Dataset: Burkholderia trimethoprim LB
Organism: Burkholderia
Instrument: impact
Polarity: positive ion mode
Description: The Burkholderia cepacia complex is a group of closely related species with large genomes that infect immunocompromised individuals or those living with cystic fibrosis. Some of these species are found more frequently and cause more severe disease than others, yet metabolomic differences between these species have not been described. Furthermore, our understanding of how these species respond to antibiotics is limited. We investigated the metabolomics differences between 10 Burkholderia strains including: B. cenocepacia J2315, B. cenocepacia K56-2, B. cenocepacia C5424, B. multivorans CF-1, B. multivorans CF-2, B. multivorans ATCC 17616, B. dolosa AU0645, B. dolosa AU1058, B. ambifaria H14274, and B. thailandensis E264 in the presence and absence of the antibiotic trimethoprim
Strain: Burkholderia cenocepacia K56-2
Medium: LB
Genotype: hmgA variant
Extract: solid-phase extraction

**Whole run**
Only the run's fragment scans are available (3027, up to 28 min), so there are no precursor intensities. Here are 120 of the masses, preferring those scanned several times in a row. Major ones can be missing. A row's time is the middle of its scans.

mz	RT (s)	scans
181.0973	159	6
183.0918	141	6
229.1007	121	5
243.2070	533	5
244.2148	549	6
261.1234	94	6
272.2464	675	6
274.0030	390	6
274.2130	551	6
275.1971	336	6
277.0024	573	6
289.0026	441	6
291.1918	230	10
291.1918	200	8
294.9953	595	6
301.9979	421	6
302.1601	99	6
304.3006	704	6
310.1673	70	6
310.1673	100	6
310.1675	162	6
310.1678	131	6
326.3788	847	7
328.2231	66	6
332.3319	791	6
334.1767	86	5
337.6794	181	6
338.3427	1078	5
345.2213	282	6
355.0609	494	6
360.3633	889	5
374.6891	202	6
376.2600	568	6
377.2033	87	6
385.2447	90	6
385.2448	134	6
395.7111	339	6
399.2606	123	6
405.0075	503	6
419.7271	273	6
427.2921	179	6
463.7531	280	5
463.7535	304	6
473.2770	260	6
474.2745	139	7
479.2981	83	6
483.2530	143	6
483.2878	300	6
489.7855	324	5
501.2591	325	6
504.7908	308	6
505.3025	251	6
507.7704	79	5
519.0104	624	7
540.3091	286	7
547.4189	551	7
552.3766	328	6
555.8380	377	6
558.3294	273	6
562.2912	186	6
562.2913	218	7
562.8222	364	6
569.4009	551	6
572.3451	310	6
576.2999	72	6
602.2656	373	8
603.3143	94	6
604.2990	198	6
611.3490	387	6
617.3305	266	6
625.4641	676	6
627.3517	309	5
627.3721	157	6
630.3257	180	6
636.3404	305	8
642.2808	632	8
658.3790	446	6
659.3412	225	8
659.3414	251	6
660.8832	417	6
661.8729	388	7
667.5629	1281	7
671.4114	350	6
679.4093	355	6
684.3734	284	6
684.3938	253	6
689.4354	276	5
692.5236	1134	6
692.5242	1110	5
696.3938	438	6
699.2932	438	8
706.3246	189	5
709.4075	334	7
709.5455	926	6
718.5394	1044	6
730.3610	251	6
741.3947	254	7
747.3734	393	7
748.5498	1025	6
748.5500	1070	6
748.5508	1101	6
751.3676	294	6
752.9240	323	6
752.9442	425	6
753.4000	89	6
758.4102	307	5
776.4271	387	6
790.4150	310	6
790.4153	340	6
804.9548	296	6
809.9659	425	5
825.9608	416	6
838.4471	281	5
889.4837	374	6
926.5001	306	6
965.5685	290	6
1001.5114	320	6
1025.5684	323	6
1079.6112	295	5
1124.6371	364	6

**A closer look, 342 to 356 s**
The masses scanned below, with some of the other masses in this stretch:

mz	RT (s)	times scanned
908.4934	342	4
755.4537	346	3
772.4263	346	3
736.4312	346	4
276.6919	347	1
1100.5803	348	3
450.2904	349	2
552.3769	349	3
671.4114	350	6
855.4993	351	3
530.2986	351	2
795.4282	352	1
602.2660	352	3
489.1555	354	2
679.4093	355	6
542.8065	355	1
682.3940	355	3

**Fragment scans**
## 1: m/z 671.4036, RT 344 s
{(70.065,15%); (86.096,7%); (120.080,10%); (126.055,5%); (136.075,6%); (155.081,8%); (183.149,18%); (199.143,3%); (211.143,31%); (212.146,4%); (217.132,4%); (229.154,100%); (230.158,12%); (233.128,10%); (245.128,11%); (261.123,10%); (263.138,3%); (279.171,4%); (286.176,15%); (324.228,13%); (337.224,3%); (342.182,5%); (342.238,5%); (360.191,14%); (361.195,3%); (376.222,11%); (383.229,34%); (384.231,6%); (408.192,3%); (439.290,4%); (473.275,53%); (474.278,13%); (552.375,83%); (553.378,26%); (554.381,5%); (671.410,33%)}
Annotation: Low-mass fragments fit 155.081 C7H11N2O2+, 136.075 C8H10NO+, 120.080 C8H10N+, 86.096 C5H12N+, 70.065 C4H8N+. Commonly read as 70.065 (proline immonium), though other structures fit. Formula: undetermined. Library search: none.

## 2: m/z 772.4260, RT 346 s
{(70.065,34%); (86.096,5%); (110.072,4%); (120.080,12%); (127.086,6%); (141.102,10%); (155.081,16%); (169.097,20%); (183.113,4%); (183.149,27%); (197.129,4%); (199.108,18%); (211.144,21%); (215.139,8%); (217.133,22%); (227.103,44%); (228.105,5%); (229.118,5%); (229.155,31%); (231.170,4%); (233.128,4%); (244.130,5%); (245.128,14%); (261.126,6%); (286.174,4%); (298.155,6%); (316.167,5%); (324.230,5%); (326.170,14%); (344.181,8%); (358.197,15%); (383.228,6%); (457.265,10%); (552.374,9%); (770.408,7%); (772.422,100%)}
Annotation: Ion formula probably C38H58N7O10+. Estimated probability 0.56.

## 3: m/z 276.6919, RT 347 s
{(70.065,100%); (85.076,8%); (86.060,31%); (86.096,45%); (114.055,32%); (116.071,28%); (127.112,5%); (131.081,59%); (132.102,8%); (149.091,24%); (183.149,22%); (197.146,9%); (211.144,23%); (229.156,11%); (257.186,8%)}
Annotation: Low-mass fragments fit 70.065 C4H8N+. Commonly read as 70.065 (proline immonium), though other structures fit. Formula: undetermined. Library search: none.

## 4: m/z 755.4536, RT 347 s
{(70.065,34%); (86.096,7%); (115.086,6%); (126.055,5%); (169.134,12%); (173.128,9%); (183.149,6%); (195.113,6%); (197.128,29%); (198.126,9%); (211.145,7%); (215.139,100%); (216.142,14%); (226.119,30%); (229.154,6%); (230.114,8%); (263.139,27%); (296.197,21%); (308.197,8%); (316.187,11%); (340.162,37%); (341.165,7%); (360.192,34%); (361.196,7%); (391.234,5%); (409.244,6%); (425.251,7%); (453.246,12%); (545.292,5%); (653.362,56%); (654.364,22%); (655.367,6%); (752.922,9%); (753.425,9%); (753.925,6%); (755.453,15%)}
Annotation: Low-mass fragments fit 173.128 C8H17N2O2+, 169.134 C9H17N2O+, 115.086 C5H11N2O+, 86.096 C5H12N+, 70.065 C4H8N+. Commonly read as 70.065 (proline immonium), though other structures fit. Formula: undetermined. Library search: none.

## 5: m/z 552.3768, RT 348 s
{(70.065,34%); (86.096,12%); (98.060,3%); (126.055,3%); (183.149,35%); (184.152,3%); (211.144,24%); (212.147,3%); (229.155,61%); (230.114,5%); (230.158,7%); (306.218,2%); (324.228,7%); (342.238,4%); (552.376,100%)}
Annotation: Fragment formulas: 229.155 C11H21N2O3+, 70.065 C4H8N+. C28H50N5O6+; most likely C28H49N5O6 as [M+H]+. No structure assigned. Estimated probability 0.94. Class: Carboxylic acids and derivatives.
Ranked candidates for C28H49N5O6 [M+H]+: CC(C)CC(N)C(=O)N1CCCC1C(=O)NC(CC(C)C)C(=O)N1CCCC1C(=O)NC(CC(C)C)C(=O)O, p=23%; CCC(C)C(N)C(=O)N1CCCC1C(=O)NC(C(=O)N1CCCC1C(=O)NC(C(=O)O)C(C)CC)C(C)CC (in silico), p=8%; not listed, p=69%

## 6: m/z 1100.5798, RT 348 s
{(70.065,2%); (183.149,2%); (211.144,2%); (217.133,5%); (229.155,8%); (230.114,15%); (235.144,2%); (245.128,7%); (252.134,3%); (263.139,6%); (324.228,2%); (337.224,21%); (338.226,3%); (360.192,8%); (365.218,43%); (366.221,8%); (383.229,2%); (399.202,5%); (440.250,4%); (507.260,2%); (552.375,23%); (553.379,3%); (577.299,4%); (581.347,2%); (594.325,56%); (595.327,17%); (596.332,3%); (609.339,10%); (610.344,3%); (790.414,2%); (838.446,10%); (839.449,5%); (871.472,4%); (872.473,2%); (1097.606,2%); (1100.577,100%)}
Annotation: Ion formula probably C55H78N11O13+. Estimated probability 0.81.

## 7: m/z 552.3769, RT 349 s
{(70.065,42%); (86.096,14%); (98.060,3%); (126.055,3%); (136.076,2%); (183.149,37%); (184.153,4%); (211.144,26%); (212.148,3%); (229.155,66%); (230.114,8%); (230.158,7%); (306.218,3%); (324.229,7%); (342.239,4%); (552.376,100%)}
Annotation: C28H50N5O6+; most likely C28H49N5O6 as [M+H]+. No structure assigned. Estimated probability 0.95. Class: Carboxylic acids and derivatives.
Ranked candidates for C28H49N5O6 [M+H]+: CC(C)CC(N)C(=O)N1CCCC1C(=O)NC(CC(C)C)C(=O)N1CCCC1C(=O)NC(CC(C)C)C(=O)O, p=23%; CCC(C)C(N)C(=O)N1CCCC1C(=O)NC(C(=O)N1CCCC1C(=O)NC(C(=O)O)C(C)CC)C(C)CC (in silico), p=8%; not listed, p=69%

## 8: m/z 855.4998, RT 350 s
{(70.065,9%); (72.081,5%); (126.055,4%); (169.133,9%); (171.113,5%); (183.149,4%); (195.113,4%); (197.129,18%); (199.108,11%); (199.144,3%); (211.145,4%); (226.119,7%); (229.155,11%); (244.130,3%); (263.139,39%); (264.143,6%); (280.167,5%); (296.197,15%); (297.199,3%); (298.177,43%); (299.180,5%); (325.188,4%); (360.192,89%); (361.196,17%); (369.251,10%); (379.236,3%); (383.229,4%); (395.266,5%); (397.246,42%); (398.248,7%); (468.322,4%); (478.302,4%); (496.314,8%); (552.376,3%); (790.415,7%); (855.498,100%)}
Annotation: C43H67N8O10+; most likely C43H66N8O10 as [M+H]+. No structure assigned. Estimated probability 0.97. Class: Polypeptides.
Ranked candidates for C43H66N8O10 [M+H]+: CC(C)C(NC(=O)C(NC(=O)C1CCCN1C(=O)C(N)C(C)O)C(C)C)C(=O)NC(C(=O)N1CCCC1C(=O)N1CCCC1C(=O)NC(Cc1ccccc1)C(=O)O)C(C)C, p=46%; not listed, p=54%

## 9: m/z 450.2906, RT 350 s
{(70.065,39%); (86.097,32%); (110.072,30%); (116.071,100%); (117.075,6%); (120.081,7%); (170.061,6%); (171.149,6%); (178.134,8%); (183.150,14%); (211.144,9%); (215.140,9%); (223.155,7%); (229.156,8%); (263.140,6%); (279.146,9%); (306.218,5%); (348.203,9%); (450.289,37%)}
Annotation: Low-mass fragments fit 120.081 C8H10N+, 116.071 C5H10NO2+, 110.072 C5H8N3+, 86.097 C5H12N+, 70.065 C4H8N+. Commonly read as 110.072 (histidine immonium), 86.097 (leucine or isoleucine immonium), 70.065 (proline immonium), though other structures fit. Tentative formulas, best first: C23H40N5O2S+, score 0.08. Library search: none.

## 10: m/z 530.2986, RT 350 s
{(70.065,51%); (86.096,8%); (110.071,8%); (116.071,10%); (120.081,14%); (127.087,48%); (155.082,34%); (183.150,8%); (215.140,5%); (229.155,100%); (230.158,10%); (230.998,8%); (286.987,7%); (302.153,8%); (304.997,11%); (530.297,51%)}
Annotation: Fragment formulas: 229.155 C11H21N2O3+, 155.082 C7H11N2O2+, 127.087 C6H11N2O+, 70.065 C4H8N+. C27H40N5O6+; most likely C27H39N5O6 as [M+H]+. No structure assigned. Estimated probability 0.97. Class: Polypeptides.
Ranked candidates for C27H39N5O6 [M+H]+: CCC(C)C(NC(=O)C1CCCN1C(=O)C(Cc1ccccc1)NC(=O)C1CCCN1C(=O)CN)C(=O)O, p=49%; CC(C)CC(NC(=O)C1CCCN1C(=O)C(Cc1ccccc1)NC(=O)C1CCCN1C(=O)CN)C(=O)O, p=21%; not listed, p=30%

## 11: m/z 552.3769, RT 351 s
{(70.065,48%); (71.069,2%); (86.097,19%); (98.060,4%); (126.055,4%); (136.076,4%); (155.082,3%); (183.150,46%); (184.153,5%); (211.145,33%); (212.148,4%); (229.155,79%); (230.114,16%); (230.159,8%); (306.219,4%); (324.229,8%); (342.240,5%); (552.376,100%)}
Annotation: Peaks explained: 229.155 C11H21N2O3+, 211.145 C11H19N2O2+, 86.097 C5H12N+, 70.065 C4H8N+. C28H50N5O6+; most likely C28H49N5O6 as [M+H]+. No structure assigned. Estimated probability 0.95. Class: Carboxylic acids and derivatives.
Ranked candidates for C28H49N5O6 [M+H]+: CC(C)CC(N)C(=O)N1CCCC1C(=O)NC(CC(C)C)C(=O)N1CCCC1C(=O)NC(CC(C)C)C(=O)O, p=23%; CCC(C)C(N)C(=O)N1CCCC1C(=O)NC(C(=O)N1CCCC1C(=O)NC(C(=O)O)C(C)CC)C(C)CC (in silico), p=8%; not listed, p=69%

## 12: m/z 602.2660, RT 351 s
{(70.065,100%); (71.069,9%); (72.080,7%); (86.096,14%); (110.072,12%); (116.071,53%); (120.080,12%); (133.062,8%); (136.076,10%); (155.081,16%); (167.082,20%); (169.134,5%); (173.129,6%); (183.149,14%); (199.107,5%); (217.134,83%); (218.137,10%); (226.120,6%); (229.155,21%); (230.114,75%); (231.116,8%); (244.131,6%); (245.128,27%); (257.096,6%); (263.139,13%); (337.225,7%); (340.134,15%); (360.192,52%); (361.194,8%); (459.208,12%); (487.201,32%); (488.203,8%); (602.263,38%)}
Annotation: Assigned ions: 230.114 C9H16N3O4+, 217.134 C13H17N2O+, 70.065 C4H8N+. C29H40N5O7S+; most likely C29H39N5O7S as [M+H]+. No structure assigned. Estimated probability 0.97.
Ranked candidates for C29H39N5O7S [M+H]+: CSCCC(NC(=O)C1CCC(=O)N1)C(=O)N1CCCC1C(=O)NC(Cc1ccccc1)C(=O)N1CCCC1C(=O)O (in silico), p=17%; not listed, p=83%

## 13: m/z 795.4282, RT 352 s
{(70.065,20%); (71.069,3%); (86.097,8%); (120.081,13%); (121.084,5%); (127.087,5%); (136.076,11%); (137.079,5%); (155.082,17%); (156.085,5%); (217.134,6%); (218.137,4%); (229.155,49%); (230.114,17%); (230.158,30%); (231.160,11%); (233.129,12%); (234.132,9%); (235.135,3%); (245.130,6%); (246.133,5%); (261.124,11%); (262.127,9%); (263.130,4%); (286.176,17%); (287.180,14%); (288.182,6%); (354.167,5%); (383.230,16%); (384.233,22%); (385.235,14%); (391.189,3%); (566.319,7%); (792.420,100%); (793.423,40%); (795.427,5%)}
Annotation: Low-mass fragments fit 155.082 C7H11N2O2+, 136.076 C8H10NO+, 120.081 C8H10N+, 86.097 C5H12N+, 70.065 C4H8N+. Commonly read as 70.065 (proline immonium), though other structures fit. Formula: undetermined. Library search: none.

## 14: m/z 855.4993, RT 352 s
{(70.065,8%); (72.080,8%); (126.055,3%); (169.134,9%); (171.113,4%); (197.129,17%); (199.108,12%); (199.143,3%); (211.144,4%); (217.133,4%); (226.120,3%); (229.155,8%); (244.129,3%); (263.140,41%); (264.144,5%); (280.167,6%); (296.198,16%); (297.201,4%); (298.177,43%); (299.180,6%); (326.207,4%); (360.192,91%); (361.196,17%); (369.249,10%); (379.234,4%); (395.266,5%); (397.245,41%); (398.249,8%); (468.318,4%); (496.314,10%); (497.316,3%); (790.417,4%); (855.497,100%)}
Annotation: Peaks explained: 263.140 C14H19N2O3+, 199.108 C9H15N2O3+, 197.129 C10H17N2O2+. C43H67N8O10+; most likely C43H66N8O10 as [M+H]+. No structure assigned. Estimated probability 0.97. Class: Polypeptides.
Ranked candidates for C43H66N8O10 [M+H]+: CC(C)C(NC(=O)C(NC(=O)C1CCCN1C(=O)C(N)C(C)O)C(C)C)C(=O)NC(C(=O)N1CCCC1C(=O)N1CCCC1C(=O)NC(Cc1ccccc1)C(=O)O)C(C)C, p=46%; not listed, p=54%

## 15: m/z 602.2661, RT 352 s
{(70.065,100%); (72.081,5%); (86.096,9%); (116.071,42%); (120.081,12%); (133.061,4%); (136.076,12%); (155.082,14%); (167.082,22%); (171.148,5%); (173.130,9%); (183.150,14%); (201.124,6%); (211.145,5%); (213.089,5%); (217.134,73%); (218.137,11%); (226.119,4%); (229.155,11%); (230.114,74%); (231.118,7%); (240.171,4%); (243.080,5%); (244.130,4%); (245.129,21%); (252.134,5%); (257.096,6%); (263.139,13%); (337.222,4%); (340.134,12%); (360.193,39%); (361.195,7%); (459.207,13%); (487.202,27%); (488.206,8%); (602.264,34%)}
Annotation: C29H40N5O7S+; most likely C29H39N5O7S as [M+H]+. No structure assigned. Estimated probability 0.96. Class: Polypeptides.
Ranked candidates for C29H39N5O7S [M+H]+: CSCCC(NC(=O)C1CCC(=O)N1)C(=O)N1CCCC1C(=O)NC(Cc1ccccc1)C(=O)N1CCCC1C(=O)O (in silico), p=17%; not listed, p=83%

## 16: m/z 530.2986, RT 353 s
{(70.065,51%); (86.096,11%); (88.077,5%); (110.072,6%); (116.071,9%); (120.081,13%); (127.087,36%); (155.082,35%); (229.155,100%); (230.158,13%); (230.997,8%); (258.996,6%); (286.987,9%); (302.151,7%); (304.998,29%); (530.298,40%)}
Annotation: Peaks explained: 229.155 C11H21N2O3+, 155.082 C7H11N2O2+, 127.087 C6H11N2O+, 70.065 C4H8N+. C27H40N5O6+; most likely C27H39N5O6 as [M+H]+. No structure assigned. Estimated probability 0.95. Class: Polypeptides.
Ranked candidates for C27H39N5O6 [M+H]+: CCC(C)C(NC(=O)C1CCCN1C(=O)C(Cc1ccccc1)NC(=O)C1CCCN1C(=O)CN)C(=O)O, p=49%; CC(C)CC(NC(=O)C1CCCN1C(=O)C(Cc1ccccc1)NC(=O)C1CCCN1C(=O)CN)C(=O)O, p=21%; not listed, p=30%

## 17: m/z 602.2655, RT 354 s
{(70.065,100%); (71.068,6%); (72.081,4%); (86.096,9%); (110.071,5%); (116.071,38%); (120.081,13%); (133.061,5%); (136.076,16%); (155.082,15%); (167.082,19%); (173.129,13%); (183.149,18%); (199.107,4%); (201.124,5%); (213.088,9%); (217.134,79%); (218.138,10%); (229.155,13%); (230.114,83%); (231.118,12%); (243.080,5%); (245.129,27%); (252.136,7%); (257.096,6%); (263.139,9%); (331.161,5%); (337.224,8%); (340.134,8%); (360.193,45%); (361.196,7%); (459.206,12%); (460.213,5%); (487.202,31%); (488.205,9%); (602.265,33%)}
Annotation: C29H40N5O7S+; most likely C29H39N5O7S as [M+H]+. No structure assigned. Estimated probability 0.96. Class: Polypeptides.
Ranked candidates for C29H39N5O7S [M+H]+: CSCCC(NC(=O)C1CCC(=O)N1)C(=O)N1CCCC1C(=O)NC(Cc1ccccc1)C(=O)N1CCCC1C(=O)O (in silico), p=17%; not listed, p=83%

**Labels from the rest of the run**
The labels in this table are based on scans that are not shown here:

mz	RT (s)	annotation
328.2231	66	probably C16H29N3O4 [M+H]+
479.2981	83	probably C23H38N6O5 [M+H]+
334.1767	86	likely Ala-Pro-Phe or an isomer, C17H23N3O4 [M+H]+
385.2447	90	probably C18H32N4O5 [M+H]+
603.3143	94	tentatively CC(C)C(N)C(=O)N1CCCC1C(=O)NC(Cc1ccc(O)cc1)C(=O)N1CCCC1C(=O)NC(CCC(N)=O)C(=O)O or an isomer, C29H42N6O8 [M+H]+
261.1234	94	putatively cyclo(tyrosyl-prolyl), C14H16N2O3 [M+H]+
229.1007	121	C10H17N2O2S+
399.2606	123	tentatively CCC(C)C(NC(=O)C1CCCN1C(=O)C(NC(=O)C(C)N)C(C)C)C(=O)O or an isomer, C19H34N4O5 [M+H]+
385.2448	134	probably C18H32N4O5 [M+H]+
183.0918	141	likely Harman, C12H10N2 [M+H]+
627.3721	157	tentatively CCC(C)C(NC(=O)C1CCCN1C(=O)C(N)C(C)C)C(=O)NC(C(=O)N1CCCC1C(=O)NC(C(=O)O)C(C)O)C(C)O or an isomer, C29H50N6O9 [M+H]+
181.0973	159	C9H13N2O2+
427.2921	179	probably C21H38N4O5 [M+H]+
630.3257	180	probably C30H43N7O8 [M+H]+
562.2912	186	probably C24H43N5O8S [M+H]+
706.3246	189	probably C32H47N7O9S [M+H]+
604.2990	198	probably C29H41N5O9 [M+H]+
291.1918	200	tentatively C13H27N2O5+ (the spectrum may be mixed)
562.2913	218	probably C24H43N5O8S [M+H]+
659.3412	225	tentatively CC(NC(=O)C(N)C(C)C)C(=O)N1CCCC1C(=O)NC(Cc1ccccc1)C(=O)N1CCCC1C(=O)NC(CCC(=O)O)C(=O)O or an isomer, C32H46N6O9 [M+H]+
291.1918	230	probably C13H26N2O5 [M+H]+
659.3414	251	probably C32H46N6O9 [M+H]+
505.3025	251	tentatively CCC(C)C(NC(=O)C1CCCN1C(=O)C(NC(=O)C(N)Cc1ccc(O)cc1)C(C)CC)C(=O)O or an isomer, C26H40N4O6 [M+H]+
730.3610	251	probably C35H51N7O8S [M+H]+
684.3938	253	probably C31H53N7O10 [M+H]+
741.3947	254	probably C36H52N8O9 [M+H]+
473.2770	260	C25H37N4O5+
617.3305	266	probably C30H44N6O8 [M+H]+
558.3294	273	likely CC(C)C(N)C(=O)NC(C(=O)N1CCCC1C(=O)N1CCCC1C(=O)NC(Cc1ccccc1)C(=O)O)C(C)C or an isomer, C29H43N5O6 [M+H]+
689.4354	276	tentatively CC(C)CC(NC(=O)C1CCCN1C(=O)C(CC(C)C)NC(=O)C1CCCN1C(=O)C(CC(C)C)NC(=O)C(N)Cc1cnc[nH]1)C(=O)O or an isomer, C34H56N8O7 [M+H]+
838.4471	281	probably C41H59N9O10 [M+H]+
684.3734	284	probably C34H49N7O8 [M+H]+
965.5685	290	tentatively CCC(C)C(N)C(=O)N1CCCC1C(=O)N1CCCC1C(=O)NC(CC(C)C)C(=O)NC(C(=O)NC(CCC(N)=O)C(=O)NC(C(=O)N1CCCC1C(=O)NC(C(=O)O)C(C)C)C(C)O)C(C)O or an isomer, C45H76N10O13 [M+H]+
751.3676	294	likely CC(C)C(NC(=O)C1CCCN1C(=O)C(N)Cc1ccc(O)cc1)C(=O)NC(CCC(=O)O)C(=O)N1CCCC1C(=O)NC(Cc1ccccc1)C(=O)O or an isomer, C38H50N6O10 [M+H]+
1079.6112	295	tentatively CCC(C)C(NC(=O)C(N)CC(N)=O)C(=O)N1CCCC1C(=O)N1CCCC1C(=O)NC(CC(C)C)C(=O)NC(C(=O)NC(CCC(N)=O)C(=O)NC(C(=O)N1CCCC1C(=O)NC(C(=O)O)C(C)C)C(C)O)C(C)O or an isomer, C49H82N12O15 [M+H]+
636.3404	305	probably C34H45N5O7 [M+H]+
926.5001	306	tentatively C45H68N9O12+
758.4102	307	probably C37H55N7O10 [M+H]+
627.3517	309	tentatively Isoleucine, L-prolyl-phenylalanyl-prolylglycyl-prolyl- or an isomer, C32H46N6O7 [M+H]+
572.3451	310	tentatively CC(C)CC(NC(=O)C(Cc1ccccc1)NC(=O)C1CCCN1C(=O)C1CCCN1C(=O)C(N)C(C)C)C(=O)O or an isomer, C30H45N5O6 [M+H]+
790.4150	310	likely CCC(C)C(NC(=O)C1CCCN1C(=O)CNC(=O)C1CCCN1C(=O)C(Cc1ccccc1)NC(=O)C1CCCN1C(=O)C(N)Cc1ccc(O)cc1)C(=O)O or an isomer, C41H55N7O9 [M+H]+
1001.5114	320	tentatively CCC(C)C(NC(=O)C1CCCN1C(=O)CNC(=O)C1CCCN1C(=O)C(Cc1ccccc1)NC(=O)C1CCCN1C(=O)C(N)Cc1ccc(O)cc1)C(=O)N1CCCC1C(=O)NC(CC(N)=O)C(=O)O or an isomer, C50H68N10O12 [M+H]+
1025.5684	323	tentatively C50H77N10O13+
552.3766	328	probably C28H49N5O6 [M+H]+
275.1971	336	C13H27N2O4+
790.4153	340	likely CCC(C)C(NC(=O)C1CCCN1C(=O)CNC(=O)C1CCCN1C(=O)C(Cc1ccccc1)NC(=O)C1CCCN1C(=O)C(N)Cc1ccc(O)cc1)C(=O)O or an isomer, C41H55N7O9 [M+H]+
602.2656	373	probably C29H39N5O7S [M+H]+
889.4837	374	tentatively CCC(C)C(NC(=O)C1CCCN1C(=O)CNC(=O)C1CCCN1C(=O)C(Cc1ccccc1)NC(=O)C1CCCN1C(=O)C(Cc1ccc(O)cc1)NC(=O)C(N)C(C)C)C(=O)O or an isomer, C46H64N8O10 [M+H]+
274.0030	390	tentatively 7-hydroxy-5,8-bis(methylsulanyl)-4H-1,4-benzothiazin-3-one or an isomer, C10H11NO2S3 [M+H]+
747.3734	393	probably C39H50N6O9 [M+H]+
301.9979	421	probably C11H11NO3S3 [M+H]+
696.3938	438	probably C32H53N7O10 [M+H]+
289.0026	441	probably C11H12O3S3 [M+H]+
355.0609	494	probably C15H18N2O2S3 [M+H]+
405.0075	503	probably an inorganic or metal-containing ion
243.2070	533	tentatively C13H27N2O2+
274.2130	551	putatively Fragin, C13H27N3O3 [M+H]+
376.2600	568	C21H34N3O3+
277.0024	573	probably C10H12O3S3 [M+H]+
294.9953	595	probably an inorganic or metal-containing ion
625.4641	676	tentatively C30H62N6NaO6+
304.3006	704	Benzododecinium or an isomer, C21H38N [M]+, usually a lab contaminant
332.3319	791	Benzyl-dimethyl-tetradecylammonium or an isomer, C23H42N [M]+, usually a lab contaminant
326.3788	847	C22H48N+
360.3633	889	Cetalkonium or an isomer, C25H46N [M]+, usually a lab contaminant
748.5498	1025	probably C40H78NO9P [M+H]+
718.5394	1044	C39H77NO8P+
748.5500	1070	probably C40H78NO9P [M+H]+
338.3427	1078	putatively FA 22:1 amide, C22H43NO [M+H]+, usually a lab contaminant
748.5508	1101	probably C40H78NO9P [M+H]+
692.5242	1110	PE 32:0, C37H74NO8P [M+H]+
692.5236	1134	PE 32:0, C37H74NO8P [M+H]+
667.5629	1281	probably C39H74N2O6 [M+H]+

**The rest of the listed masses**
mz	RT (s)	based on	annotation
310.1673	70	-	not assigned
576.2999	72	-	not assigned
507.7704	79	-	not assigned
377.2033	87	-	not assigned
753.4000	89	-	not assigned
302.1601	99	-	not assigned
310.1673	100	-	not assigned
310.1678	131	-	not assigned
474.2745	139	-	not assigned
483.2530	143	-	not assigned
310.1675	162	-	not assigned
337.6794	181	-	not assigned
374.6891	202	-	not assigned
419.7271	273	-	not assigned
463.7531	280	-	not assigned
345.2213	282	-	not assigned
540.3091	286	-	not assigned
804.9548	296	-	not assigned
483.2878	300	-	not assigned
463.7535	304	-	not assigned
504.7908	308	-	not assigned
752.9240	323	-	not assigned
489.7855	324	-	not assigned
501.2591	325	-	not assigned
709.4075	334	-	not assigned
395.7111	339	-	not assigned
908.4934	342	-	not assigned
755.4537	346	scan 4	not assigned
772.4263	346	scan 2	tentatively C38H58N7O10+
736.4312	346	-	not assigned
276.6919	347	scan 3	not assigned
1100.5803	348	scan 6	tentatively C55H78N11O13+
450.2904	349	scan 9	not assigned
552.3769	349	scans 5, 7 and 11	probably C28H49N5O6 [M+H]+
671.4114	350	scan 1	not assigned
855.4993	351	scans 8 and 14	probably C43H66N8O10 [M+H]+
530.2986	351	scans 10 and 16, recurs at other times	probably C27H39N5O6 [M+H]+ (perhaps background, or a peak's tail)
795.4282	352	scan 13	not assigned
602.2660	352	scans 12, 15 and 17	probably C29H39N5O7S [M+H]+
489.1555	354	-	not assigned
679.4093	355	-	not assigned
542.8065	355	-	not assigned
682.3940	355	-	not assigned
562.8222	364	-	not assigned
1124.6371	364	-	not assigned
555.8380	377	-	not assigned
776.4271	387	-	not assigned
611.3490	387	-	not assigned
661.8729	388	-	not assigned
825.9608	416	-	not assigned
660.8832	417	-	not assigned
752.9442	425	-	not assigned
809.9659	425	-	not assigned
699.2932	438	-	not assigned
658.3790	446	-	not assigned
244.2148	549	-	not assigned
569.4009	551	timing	probably [2M+Na]+ of the molecule that gives 274.2130 (putatively Fragin)
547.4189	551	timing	probably [2M+H]+ of the molecule that gives 274.2130 (putatively Fragin)
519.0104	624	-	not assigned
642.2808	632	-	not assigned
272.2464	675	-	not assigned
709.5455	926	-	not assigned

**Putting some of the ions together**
- At 551 s, 3 masses probably come from one molecule, putatively Fragin (C13H27N3O3): 274.2130 [M+H]+, 547.4189 [2M+H]+ and 569.4009 [2M+Na]+.